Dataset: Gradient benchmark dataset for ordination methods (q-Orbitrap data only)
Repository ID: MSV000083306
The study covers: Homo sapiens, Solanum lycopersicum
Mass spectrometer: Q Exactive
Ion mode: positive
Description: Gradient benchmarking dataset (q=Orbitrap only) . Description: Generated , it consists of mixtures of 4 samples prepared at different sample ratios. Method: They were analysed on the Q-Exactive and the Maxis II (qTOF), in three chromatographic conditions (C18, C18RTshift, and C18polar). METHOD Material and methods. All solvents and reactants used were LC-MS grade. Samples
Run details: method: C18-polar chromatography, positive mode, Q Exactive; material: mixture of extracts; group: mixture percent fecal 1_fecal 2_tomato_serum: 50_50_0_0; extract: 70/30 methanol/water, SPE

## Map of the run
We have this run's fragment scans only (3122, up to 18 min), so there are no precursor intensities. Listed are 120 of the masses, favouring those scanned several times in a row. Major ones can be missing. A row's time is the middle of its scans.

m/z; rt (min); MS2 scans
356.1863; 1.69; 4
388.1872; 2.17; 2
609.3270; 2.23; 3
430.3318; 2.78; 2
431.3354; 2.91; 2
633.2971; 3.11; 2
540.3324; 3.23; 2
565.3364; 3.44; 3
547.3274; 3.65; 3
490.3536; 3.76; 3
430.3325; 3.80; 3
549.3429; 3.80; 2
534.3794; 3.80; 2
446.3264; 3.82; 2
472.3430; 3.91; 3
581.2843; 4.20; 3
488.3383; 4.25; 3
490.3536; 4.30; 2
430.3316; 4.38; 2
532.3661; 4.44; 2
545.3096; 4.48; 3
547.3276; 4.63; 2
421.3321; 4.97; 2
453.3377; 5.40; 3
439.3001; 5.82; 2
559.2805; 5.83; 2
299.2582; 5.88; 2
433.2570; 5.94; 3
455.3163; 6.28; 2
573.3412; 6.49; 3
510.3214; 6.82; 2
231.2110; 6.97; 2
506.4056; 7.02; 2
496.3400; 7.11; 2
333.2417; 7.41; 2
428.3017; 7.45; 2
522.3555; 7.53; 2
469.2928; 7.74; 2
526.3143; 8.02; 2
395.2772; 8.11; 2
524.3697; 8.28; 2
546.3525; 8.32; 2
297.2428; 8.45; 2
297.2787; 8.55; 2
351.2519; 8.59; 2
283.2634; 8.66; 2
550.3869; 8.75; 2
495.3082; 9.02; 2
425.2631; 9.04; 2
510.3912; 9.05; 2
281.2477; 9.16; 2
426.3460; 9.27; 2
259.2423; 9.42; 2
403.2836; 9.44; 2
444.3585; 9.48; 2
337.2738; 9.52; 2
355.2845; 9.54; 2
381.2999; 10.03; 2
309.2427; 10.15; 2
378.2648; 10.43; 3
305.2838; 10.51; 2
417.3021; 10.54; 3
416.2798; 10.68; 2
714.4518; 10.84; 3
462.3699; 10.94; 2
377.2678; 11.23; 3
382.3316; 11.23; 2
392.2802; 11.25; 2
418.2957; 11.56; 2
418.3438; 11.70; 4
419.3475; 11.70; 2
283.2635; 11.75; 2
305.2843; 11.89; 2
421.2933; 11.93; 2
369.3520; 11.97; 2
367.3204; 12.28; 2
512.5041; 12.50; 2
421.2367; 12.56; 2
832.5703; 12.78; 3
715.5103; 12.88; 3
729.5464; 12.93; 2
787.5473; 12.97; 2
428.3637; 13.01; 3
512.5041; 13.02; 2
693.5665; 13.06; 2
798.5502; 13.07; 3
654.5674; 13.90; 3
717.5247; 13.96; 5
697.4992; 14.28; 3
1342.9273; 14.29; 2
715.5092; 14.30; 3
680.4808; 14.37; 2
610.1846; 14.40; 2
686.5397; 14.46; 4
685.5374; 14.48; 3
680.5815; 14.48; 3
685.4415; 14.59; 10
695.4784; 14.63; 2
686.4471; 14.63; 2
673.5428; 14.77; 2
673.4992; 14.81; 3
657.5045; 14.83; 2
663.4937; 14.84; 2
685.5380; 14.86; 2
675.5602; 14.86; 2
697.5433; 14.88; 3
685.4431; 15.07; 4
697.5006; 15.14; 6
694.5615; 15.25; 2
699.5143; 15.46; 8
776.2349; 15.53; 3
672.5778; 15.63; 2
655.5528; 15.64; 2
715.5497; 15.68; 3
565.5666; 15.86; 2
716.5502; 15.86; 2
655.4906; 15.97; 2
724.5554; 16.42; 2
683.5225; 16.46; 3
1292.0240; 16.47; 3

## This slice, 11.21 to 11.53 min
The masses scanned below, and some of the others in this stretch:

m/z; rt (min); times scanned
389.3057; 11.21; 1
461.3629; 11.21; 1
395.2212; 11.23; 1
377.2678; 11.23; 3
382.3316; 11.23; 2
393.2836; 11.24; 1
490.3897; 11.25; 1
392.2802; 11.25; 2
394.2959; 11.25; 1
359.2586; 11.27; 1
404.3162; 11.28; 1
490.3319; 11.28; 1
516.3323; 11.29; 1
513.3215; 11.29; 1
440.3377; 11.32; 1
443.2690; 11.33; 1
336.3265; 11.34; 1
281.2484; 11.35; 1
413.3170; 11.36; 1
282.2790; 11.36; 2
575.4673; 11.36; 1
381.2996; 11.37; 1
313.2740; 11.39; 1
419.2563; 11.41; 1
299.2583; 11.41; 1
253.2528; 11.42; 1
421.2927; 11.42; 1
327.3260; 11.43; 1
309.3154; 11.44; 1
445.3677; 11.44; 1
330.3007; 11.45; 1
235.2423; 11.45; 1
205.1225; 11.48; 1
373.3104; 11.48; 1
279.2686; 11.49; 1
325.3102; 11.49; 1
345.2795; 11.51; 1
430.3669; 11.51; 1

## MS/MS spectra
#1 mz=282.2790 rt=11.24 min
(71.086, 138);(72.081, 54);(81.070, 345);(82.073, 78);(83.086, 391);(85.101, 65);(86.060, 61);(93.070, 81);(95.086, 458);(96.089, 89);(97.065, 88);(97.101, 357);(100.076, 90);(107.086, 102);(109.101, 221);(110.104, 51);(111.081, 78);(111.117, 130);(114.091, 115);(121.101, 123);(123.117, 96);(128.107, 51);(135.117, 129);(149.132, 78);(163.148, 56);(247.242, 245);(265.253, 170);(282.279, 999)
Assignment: Tentatively the lipid FA 18:1 amide (C18H35NO, [M+H]+). Estimated probability 0.51.
Peaks: m/z 282.279 C18H36NO+ precursor | m/z 265.253 C18H33O+ loss of NH3 | m/z 247.242 C18H31+ loss of H2O + NH3 | m/z 149.132 C11H17+ | m/z 128.107 C7H14NO+ | m/z 123.117 C9H15+ | m/z 114.091 C6H12NO+ | m/z 111.117 C8H15+ | m/z 111.081 C7H11O+ | m/z 109.101 C8H13+ | m/z 107.086 C8H11+ | m/z 100.076 C5H10NO+ | m/z 97.101 C7H13+ | m/z 97.065 C6H9O+ | m/z 95.086 C7H11+ | m/z 93.070 C7H9+ | m/z 86.060 C4H8NO+ | m/z 85.101 C6H13+ | m/z 83.086 C6H11+ | m/z 81.070 C6H9+ | m/z 72.081 C4H10N+ | m/z 71.086 C5H11+

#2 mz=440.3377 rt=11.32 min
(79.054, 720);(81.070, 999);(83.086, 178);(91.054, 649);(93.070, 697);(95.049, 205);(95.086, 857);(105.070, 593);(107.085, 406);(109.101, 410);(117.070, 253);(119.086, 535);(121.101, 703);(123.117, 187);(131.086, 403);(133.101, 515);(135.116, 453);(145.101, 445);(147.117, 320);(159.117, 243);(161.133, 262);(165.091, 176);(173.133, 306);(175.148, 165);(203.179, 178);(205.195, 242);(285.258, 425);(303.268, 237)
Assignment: Best ion formula, uncertain: C25H46NO5+. Estimated probability 0.80.
Peaks: m/z 303.268 C21H35O+ | m/z 205.195 C15H25+ | m/z 203.179 C15H23+ | m/z 175.148 C13H19+ | m/z 173.133 C13H17+ | m/z 165.091 C10H13O2+ | m/z 161.133 C12H17+ | m/z 159.117 C12H15+ | m/z 147.117 C11H15+ | m/z 145.101 C11H13+ | m/z 133.101 C10H13+ | m/z 131.086 C10H11+ | m/z 123.117 C9H15+ | m/z 119.086 C9H11+ | m/z 117.070 C9H9+ | m/z 109.101 C8H13+ | m/z 107.085 C8H11+ | m/z 105.070 C8H9+ | m/z 95.086 C7H11+ | m/z 95.049 C6H7O+ | m/z 93.070 C7H9+ | m/z 91.054 C7H7+ | m/z 83.086 C6H11+ | m/z 81.070 C6H9+ | m/z 79.054 C6H7+

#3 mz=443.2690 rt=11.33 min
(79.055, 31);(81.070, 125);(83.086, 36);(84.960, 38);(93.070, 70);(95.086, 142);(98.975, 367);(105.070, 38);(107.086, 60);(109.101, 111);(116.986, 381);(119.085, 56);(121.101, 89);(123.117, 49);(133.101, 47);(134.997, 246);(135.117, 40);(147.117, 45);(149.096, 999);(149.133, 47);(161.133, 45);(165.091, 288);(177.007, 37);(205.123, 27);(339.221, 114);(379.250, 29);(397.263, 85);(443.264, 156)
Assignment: Formula candidates: C20H45O6P2+ 0.41. Low-mass fragments fit 165.091 C10H13O2+, 149.096 C10H13O+, 119.085 C9H11+, 109.101 C8H13+, 107.086 C8H11+, 95.086 C7H11+, 93.070 C7H9+, 81.070 C6H9+.

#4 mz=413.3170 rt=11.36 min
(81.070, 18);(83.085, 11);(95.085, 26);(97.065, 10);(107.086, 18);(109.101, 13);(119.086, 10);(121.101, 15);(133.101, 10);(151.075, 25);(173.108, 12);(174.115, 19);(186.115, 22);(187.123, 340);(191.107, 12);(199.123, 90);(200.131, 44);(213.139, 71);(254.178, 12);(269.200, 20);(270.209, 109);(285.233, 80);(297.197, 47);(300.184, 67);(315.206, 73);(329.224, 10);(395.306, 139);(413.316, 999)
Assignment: Best ion formula, uncertain: C26H41N2O2+. Estimated probability 0.69.
Peaks: m/z 413.316 C26H41N2O2+ precursor | m/z 395.306 C26H39N2O+ loss of H2O | m/z 315.206 C19H27N2O2+ loss of C7H14 | m/z 300.184 C18H24N2O2+• | m/z 297.197 C19H25N2O+ | m/z 285.233 C19H29N2+ | m/z 270.209 C18H26N2+• | m/z 213.139 C14H17N2+ | m/z 200.131 C13H16N2+• | m/z 199.123 C13H15N2+ | m/z 187.123 C12H15N2+ | m/z 151.075 C9H11O2+ | m/z 107.086 C8H11+ | m/z 95.085 C7H11+ | m/z 81.070 C6H9+

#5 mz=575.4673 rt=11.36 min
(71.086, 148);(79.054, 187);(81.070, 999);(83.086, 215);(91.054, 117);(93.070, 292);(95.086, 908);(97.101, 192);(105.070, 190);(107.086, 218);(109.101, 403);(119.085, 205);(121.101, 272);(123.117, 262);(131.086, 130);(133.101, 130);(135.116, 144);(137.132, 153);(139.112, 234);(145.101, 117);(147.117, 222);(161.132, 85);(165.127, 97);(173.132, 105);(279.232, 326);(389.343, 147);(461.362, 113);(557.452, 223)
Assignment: Best ion formula, uncertain: C36H63O5+. Estimated probability 0.78.
Peaks: m/z 461.362 C29H49O4+ | m/z 389.343 C26H45O2+ | m/z 279.232 C18H31O2+ | m/z 173.132 C13H17+ | m/z 165.127 C11H17O+ | m/z 161.132 C12H17+ | m/z 147.117 C11H15+ | m/z 145.101 C11H13+ | m/z 139.112 C9H15O+ | m/z 137.132 C10H17+ | m/z 133.101 C10H13+ | m/z 131.086 C10H11+ | m/z 123.117 C9H15+ | m/z 119.085 C9H11+ | m/z 109.101 C8H13+ | m/z 107.086 C8H11+ | m/z 105.070 C8H9+ | m/z 97.101 C7H13+ | m/z 95.086 C7H11+ | m/z 93.070 C7H9+ | m/z 91.054 C7H7+ | m/z 83.086 C6H11+ | m/z 81.070 C6H9+ | m/z 79.054 C6H7+ | m/z 71.086 C5H11+

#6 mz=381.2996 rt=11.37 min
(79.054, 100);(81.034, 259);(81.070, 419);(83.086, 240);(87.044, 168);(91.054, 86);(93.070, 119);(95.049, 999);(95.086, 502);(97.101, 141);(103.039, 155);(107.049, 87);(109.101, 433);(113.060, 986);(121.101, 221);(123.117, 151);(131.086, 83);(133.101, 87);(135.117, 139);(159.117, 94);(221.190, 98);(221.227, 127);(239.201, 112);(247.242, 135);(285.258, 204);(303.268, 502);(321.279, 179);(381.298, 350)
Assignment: Best ion formula, uncertain: C23H41O4+. A better scan would help confirm this. Estimated probability 0.86.
Peaks: m/z 381.298 C23H41O4+ precursor | m/z 321.279 C21H37O2+ loss of C2H4O2 | m/z 303.268 C21H35O+ loss of C2H6O3 | m/z 285.258 C21H33+ | m/z 247.242 C18H31+ | m/z 239.201 C15H27O2+ | m/z 221.227 C16H29+ | m/z 221.190 C15H25O+ | m/z 159.117 C12H15+ | m/z 133.101 C10H13+ | m/z 131.086 C10H11+ | m/z 123.117 C9H15+ | m/z 113.060 C6H9O2+ | m/z 109.101 C8H13+ | m/z 107.049 C7H7O+ | m/z 103.039 C4H7O3+ | m/z 97.101 C7H13+ | m/z 95.086 C7H11+ | m/z 95.049 C6H7O+ | m/z 93.070 C7H9+ | m/z 91.054 C7H7+ | m/z 87.044 C4H7O2+ | m/z 83.086 C6H11+ | m/z 81.070 C6H9+ | m/z 81.034 C5H5O+ | m/z 79.054 C6H7+

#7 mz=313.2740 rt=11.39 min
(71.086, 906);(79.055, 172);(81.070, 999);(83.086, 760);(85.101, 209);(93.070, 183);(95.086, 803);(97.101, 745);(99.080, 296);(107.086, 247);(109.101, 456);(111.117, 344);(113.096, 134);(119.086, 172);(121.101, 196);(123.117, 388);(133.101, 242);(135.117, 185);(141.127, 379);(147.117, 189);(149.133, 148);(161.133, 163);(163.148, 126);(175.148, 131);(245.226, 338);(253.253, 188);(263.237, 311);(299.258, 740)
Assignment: Composition C19H37O3+; not identified further. Estimated probability 1.00.
Peaks: m/z 299.258 C18H35O3+ loss of CH2 | m/z 263.237 C18H31O+ | m/z 253.253 C17H33O+ loss of C2H4O2 | m/z 245.226 C18H29+ | m/z 163.148 C12H19+ | m/z 161.133 C12H17+ | m/z 149.133 C11H17+ | m/z 147.117 C11H15+ | m/z 141.127 C9H17O+ | m/z 133.101 C10H13+ | m/z 123.117 C9H15+ | m/z 119.086 C9H11+ | m/z 113.096 C7H13O+ | m/z 111.117 C8H15+ | m/z 109.101 C8H13+ | m/z 107.086 C8H11+ | m/z 99.080 C6H11O+ | m/z 97.101 C7H13+ | m/z 95.086 C7H11+ | m/z 93.070 C7H9+ | m/z 85.101 C6H13+ | m/z 83.086 C6H11+ | m/z 81.070 C6H9+ | m/z 79.055 C6H7+ | m/z 71.086 C5H11+

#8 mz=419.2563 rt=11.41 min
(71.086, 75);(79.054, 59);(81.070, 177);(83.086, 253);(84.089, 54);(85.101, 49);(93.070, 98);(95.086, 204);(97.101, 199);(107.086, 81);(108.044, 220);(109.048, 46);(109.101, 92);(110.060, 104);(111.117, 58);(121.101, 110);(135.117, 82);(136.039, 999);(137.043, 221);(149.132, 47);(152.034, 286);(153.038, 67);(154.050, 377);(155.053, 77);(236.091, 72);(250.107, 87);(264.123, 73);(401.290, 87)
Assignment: Low-mass fragments fit 154.050 C7H8NO3+, 111.117 C8H15+, 110.060 C6H8NO+, 109.101 C8H13+, 108.044 C6H6NO+, 107.086 C8H11+, 97.101 C7H13+, 95.086 C7H11+, 93.070 C7H9+, 83.086 C6H11+, 81.070 C6H9+, 79.054 C6H7+, 71.086 C5H11+.

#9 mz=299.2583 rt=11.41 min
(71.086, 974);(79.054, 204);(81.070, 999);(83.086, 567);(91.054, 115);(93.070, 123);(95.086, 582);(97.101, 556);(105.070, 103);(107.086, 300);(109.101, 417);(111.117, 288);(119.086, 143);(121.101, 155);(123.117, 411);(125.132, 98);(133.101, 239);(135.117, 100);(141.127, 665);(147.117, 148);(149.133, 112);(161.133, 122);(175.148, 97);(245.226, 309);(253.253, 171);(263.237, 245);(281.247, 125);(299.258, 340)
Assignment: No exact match. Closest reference: FA 18:2 ([M+H]+ 281.2475), shifted by +18.0106 (+H2O). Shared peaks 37, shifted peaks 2. Ion formula C18H35O3+. Suggests water added: a hydrated form, or a less dehydrated ion of the same compound. The link is tentative.
Peaks: m/z 299.258 C18H35O3+ precursor | m/z 281.247 C18H33O2+ loss of H2O | m/z 263.237 C18H31O+ loss of 2 H2O | m/z 245.226 C18H29+ loss of 3 H2O | m/z 161.133 C12H17+ | m/z 149.133 C11H17+ | m/z 147.117 C11H15+ | m/z 141.127 C9H17O+ | m/z 133.101 C10H13+ | m/z 125.132 C9H17+ | m/z 123.117 C9H15+ | m/z 119.086 C9H11+ | m/z 111.117 C8H15+ | m/z 109.101 C8H13+ | m/z 107.086 C8H11+ | m/z 105.070 C8H9+ | m/z 97.101 C7H13+ | m/z 95.086 C7H11+ | m/z 93.070 C7H9+ | m/z 91.054 C7H7+ | m/z 83.086 C6H11+ | m/z 81.070 C6H9+ | m/z 71.086 C5H11+

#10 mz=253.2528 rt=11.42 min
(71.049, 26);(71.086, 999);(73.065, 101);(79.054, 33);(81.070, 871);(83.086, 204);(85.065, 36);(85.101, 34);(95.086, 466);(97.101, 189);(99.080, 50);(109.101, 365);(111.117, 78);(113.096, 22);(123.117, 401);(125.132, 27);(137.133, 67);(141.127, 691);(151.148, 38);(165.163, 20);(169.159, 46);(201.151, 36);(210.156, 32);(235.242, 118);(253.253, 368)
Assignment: Composition C17H33O+; not identified further. Estimated probability 1.00.
Peaks: m/z 253.253 C17H33O+ precursor | m/z 235.242 C17H31+ loss of H2O | m/z 169.159 C11H21O+ loss of C6H12 | m/z 141.127 C9H17O+ | m/z 137.133 C10H17+ | m/z 123.117 C9H15+ | m/z 111.117 C8H15+ | m/z 109.101 C8H13+ | m/z 99.080 C6H11O+ | m/z 97.101 C7H13+ | m/z 95.086 C7H11+ | m/z 83.086 C6H11+ | m/z 81.070 C6H9+ | m/z 73.065 C4H9O+ | m/z 71.086 C5H11+

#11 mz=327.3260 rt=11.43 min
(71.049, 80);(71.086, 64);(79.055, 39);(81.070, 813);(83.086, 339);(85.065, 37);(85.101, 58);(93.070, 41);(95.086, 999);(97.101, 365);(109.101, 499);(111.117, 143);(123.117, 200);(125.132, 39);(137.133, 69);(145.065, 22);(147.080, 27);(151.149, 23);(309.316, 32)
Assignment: Ion C21H43O2+, likely [M+H]+ of C21H42O2; structure open. Estimated probability 0.86.
Chance of each structure for C21H42O2 [M+H]+: henicos-12-ene-1,2-diol, CCCCCCCCC=CCCCCCCCCCC(O)CO: 0.07 | 10-hydroxyhenicosan-2-one, CCCCCCCCCCCC(O)CCCCCCCC(C)=O: 0.03 | something else: 0.90
Peaks: m/z 137.133 C10H17+ | m/z 123.117 C9H15+ | m/z 111.117 C8H15+ | m/z 109.101 C8H13+ | m/z 97.101 C7H13+ | m/z 95.086 C7H11+ | m/z 93.070 C7H9+ | m/z 85.101 C6H13+ | m/z 83.086 C6H11+ | m/z 81.070 C6H9+ | m/z 71.086 C5H11+ | m/z 71.049 C4H7O+

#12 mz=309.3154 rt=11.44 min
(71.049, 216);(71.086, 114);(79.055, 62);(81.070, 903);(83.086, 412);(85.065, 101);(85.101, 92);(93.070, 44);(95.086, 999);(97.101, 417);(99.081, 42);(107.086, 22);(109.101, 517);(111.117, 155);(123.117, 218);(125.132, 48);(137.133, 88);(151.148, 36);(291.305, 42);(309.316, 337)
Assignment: Comes out with scan 11, and together they fit one molecule, C21H42O2, as [M+H]+ there and [M+H-H2O]+ here. The ion is then C21H41O+.
Chance of each structure for C21H40O [M+H]+: henicos-6-en-2-one, CCCCCCCCCCCCCCC=CCCCC(C)=O: 0.09 | henicos-6-en-11-one, CCCCCC=CCCCC(=O)CCCCCCCCCC: 0.04 | something else: 0.87
Peaks: m/z 309.316 C21H41O+ precursor | m/z 291.305 C21H39+ loss of H2O | m/z 137.133 C10H17+ | m/z 125.132 C9H17+ | m/z 123.117 C9H15+ | m/z 111.117 C8H15+ | m/z 109.101 C8H13+ | m/z 99.081 C6H11O+ | m/z 97.101 C7H13+ | m/z 95.086 C7H11+ | m/z 93.070 C7H9+ | m/z 85.101 C6H13+ | m/z 85.065 C5H9O+ | m/z 83.086 C6H11+ | m/z 81.070 C6H9+ | m/z 79.055 C6H7+ | m/z 71.086 C5H11+ | m/z 71.049 C4H7O+

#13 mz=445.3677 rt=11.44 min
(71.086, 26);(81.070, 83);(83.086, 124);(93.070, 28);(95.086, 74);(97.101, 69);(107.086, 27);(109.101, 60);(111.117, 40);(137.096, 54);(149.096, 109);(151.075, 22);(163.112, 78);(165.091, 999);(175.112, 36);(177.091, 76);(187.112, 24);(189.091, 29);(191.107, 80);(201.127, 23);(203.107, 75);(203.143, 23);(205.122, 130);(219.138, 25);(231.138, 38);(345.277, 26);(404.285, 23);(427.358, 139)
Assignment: Composition C29H49O3+; not identified further. Estimated probability 1.00. Likely class: Prenol lipids.
Peaks: m/z 427.358 C29H47O2+ loss of H2O | m/z 205.122 C13H17O2+ | m/z 203.107 C13H15O2+ | m/z 191.107 C12H15O2+ | m/z 177.091 C11H13O2+ | m/z 165.091 C10H13O2+ | m/z 163.112 C11H15O+ | m/z 149.096 C10H13O+ | m/z 137.096 C9H13O+ | m/z 111.117 C8H15+ | m/z 109.101 C8H13+ | m/z 97.101 C7H13+ | m/z 95.086 C7H11+ | m/z 83.086 C6H11+ | m/z 81.070 C6H9+

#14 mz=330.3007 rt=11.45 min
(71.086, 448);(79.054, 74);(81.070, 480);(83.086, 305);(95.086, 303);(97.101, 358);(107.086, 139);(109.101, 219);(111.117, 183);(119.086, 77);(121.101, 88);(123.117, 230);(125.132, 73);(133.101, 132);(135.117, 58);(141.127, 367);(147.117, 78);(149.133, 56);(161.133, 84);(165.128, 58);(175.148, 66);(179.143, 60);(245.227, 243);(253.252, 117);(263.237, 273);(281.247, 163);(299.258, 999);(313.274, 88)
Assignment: Composition C19H40NO3+; not identified further. Estimated probability 1.00.
Peaks: m/z 313.274 C19H37O3+ loss of NH3 | m/z 299.258 C18H35O3+ loss of CH5N | m/z 281.247 C18H33O2+ | m/z 263.237 C18H31O+ | m/z 253.252 C17H33O+ loss of C2H7NO2 | m/z 245.227 C18H29+ | m/z 179.143 C12H19O+ | m/z 175.148 C13H19+ | m/z 165.128 C11H17O+ | m/z 161.133 C12H17+ | m/z 149.133 C11H17+ | m/z 147.117 C11H15+ | m/z 141.127 C9H17O+ | m/z 133.101 C10H13+ | m/z 125.132 C9H17+ | m/z 123.117 C9H15+ | m/z 119.086 C9H11+ | m/z 111.117 C8H15+ | m/z 109.101 C8H13+ | m/z 107.086 C8H11+ | m/z 97.101 C7H13+ | m/z 95.086 C7H11+ | m/z 83.086 C6H11+ | m/z 81.070 C6H9+ | m/z 79.054 C6H7+ | m/z 71.086 C5H11+

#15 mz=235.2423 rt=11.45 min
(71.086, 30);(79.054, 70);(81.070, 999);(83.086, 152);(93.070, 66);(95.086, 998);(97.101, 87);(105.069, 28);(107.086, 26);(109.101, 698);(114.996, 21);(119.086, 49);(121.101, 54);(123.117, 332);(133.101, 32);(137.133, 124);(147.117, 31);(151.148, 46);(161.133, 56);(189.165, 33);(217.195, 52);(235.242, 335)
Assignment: Composition C17H31+; not identified further. Estimated probability 1.00.
Chance of each structure: heptadeca-8,10-dien-7-ol, CCCCCCC=CC=CC(O)CCCCCC as [M+H-H2O]+: 0.07 | heptadeca-9,11-dien-8-ol, CCCCCC=CC=CC(O)CCCCCCC as [M+H-H2O]+: 0.07 | heptadeca-7,9-dien-6-ol, CCCCCCCC=CC=CC(O)CCCCC as [M+H-H2O]+: 0.07 | 3Z,6Z,9Z-Heptadecatriene, CCC=CCC=CCC=CCCCCCCC as [M+H]+: 0.07 | something else: 0.72
Peaks: m/z 235.242 C17H31+ precursor | m/z 151.148 C11H19+ loss of C6H12 | m/z 137.133 C10H17+ loss of C7H14 | m/z 123.117 C9H15+ | m/z 109.101 C8H13+ | m/z 97.101 C7H13+ | m/z 95.086 C7H11+ | m/z 93.070 C7H9+ | m/z 83.086 C6H11+ | m/z 81.070 C6H9+ | m/z 79.054 C6H7+

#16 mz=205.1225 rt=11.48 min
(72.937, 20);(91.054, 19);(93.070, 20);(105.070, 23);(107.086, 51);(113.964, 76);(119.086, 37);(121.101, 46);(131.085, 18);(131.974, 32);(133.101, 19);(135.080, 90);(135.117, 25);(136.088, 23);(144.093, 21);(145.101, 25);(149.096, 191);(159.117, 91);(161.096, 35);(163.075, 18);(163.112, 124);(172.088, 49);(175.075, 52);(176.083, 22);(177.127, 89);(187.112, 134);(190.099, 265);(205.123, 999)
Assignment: Composition C13H17O2+; not identified further. Estimated probability 1.00.
Peaks: m/z 205.123 C13H17O2+ precursor | m/z 190.099 C12H14O2+• | m/z 187.112 C13H15O+ loss of H2O | m/z 177.127 C12H17O+ loss of CO | m/z 175.075 C11H11O2+ loss of C2H6 | m/z 172.088 C12H12O+• | m/z 163.112 C11H15O+ loss of C2H2O | m/z 163.075 C10H11O2+ loss of C3H6 | m/z 161.096 C11H13O+ loss of C2H4O | m/z 159.117 C12H15+ loss of CH2O2 | m/z 149.096 C10H13O+ loss of C3H4O | m/z 145.101 C11H13+ loss of C2H4O2 | m/z 135.080 C9H11O+ loss of C4H6O | m/z 133.101 C10H13+ loss of C3H4O2 | m/z 131.085 C10H11+ loss of C3H6O2 | m/z 119.086 C9H11+ loss of C4H6O2 | m/z 107.086 C8H11+ loss of C5H6O2 | m/z 105.070 C8H9+ | m/z 93.070 C7H9+ | m/z 91.054 C7H7+

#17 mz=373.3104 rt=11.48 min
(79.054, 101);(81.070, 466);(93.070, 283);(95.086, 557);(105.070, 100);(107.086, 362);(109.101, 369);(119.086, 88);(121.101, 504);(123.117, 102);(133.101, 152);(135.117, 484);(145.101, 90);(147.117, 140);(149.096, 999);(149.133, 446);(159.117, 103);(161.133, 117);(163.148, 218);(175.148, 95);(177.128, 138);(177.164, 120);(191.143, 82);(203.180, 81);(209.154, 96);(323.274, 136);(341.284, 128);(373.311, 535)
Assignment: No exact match. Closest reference: Lithocholic acid, CC(CCC(=O)O)C1CCC2C3CCC4CC(O)CCC4(C)C3CCC12C ([M+H-H2O]+ 359.2945), shifted by +14.0157 (+CH2). (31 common, 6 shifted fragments) Ion formula C25H41O2+. Probably one more CH2 (methylated form or homolog); the site is not known. The formula is firmer than the structure.
Peaks: m/z 373.311 C25H41O2+ precursor | m/z 323.274 C24H35+ | m/z 209.154 C13H21O2+ | m/z 203.180 C15H23+ | m/z 191.143 C13H19O+ | m/z 177.164 C13H21+ | m/z 177.128 C12H17O+ | m/z 175.148 C13H19+ | m/z 163.148 C12H19+ | m/z 161.133 C12H17+ | m/z 159.117 C12H15+ | m/z 149.133 C11H17+ | m/z 149.096 C10H13O+ | m/z 147.117 C11H15+ | m/z 145.101 C11H13+ | m/z 133.101 C10H13+ | m/z 123.117 C9H15+ | m/z 119.086 C9H11+ | m/z 109.101 C8H13+ | m/z 107.086 C8H11+ | m/z 105.070 C8H9+ | m/z 95.086 C7H11+ | m/z 93.070 C7H9+ | m/z 81.070 C6H9+ | m/z 79.054 C6H7+

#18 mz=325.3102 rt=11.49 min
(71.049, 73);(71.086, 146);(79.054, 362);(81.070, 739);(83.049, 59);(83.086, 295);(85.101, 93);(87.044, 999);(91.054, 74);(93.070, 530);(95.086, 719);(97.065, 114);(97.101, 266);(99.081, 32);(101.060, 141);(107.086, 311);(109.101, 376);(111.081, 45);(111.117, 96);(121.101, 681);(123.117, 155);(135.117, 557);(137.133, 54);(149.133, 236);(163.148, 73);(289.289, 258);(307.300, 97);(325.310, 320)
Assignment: Tentatively the lipid FA 21:1 (C21H40O2, [M+H]+). Estimated probability 0.68.
Peaks: m/z 325.310 C21H41O2+ precursor | m/z 307.300 C21H39O+ loss of H2O | m/z 289.289 C21H37+ loss of 2 H2O | m/z 163.148 C12H19+ | m/z 149.133 C11H17+ | m/z 137.133 C10H17+ | m/z 123.117 C9H15+ | m/z 111.117 C8H15+ | m/z 111.081 C7H11O+ | m/z 109.101 C8H13+ | m/z 107.086 C8H11+ | m/z 101.060 C5H9O2+ | m/z 97.101 C7H13+ | m/z 97.065 C6H9O+ | m/z 95.086 C7H11+ | m/z 93.070 C7H9+ | m/z 91.054 C7H7+ | m/z 87.044 C4H7O2+ | m/z 85.101 C6H13+ | m/z 83.086 C6H11+ | m/z 83.049 C5H7O+ | m/z 81.070 C6H9+ | m/z 79.054 C6H7+ | m/z 71.086 C5H11+ | m/z 71.049 C4H7O+

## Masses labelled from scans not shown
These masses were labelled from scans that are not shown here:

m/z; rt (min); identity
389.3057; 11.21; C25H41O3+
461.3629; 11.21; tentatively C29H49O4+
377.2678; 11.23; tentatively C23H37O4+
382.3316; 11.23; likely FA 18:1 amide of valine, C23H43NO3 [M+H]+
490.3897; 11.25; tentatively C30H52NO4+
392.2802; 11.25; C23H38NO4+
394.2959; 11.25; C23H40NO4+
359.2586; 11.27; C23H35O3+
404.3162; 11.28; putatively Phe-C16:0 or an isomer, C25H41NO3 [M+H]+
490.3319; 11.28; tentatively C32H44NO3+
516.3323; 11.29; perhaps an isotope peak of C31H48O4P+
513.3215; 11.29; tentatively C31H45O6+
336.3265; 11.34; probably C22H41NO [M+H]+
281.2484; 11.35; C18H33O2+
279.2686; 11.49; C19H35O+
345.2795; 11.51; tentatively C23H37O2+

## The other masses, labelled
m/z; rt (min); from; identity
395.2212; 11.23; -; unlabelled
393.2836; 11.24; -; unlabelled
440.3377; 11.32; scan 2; tentatively C25H46NO5+
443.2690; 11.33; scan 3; unlabelled
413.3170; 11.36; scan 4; tentatively C26H41N2O2+
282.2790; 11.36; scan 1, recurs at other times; tentatively FA 18:1 amide, C18H35NO [M+H]+, usually a lab contaminant (perhaps background, or a peak's tail)
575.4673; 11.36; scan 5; tentatively C36H63O5+
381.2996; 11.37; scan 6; tentatively C23H41O4+
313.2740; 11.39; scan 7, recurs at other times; C19H37O3+ (perhaps background, or a peak's tail)
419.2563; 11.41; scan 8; unlabelled
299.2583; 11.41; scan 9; C18H35O3+
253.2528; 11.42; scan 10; C17H33O+
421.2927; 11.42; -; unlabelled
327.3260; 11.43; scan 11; probably C21H42O2 [M+H]+
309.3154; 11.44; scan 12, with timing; probably [M+H-H2O]+ of the molecule that gives 327.3260 (C21H42O2)
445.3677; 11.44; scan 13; C29H49O3+
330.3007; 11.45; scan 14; C19H40NO3+
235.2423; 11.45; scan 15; C17H31+
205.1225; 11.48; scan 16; C13H17O2+
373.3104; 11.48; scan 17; C25H41O2+
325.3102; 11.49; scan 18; tentatively FA 21:1, C21H40O2 [M+H]+
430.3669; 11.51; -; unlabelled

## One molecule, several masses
- At 11.43 min, 2 masses probably come from one molecule, C21H42O2: 327.3260 [M+H]+ and 309.3154 [M+H-H2O]+.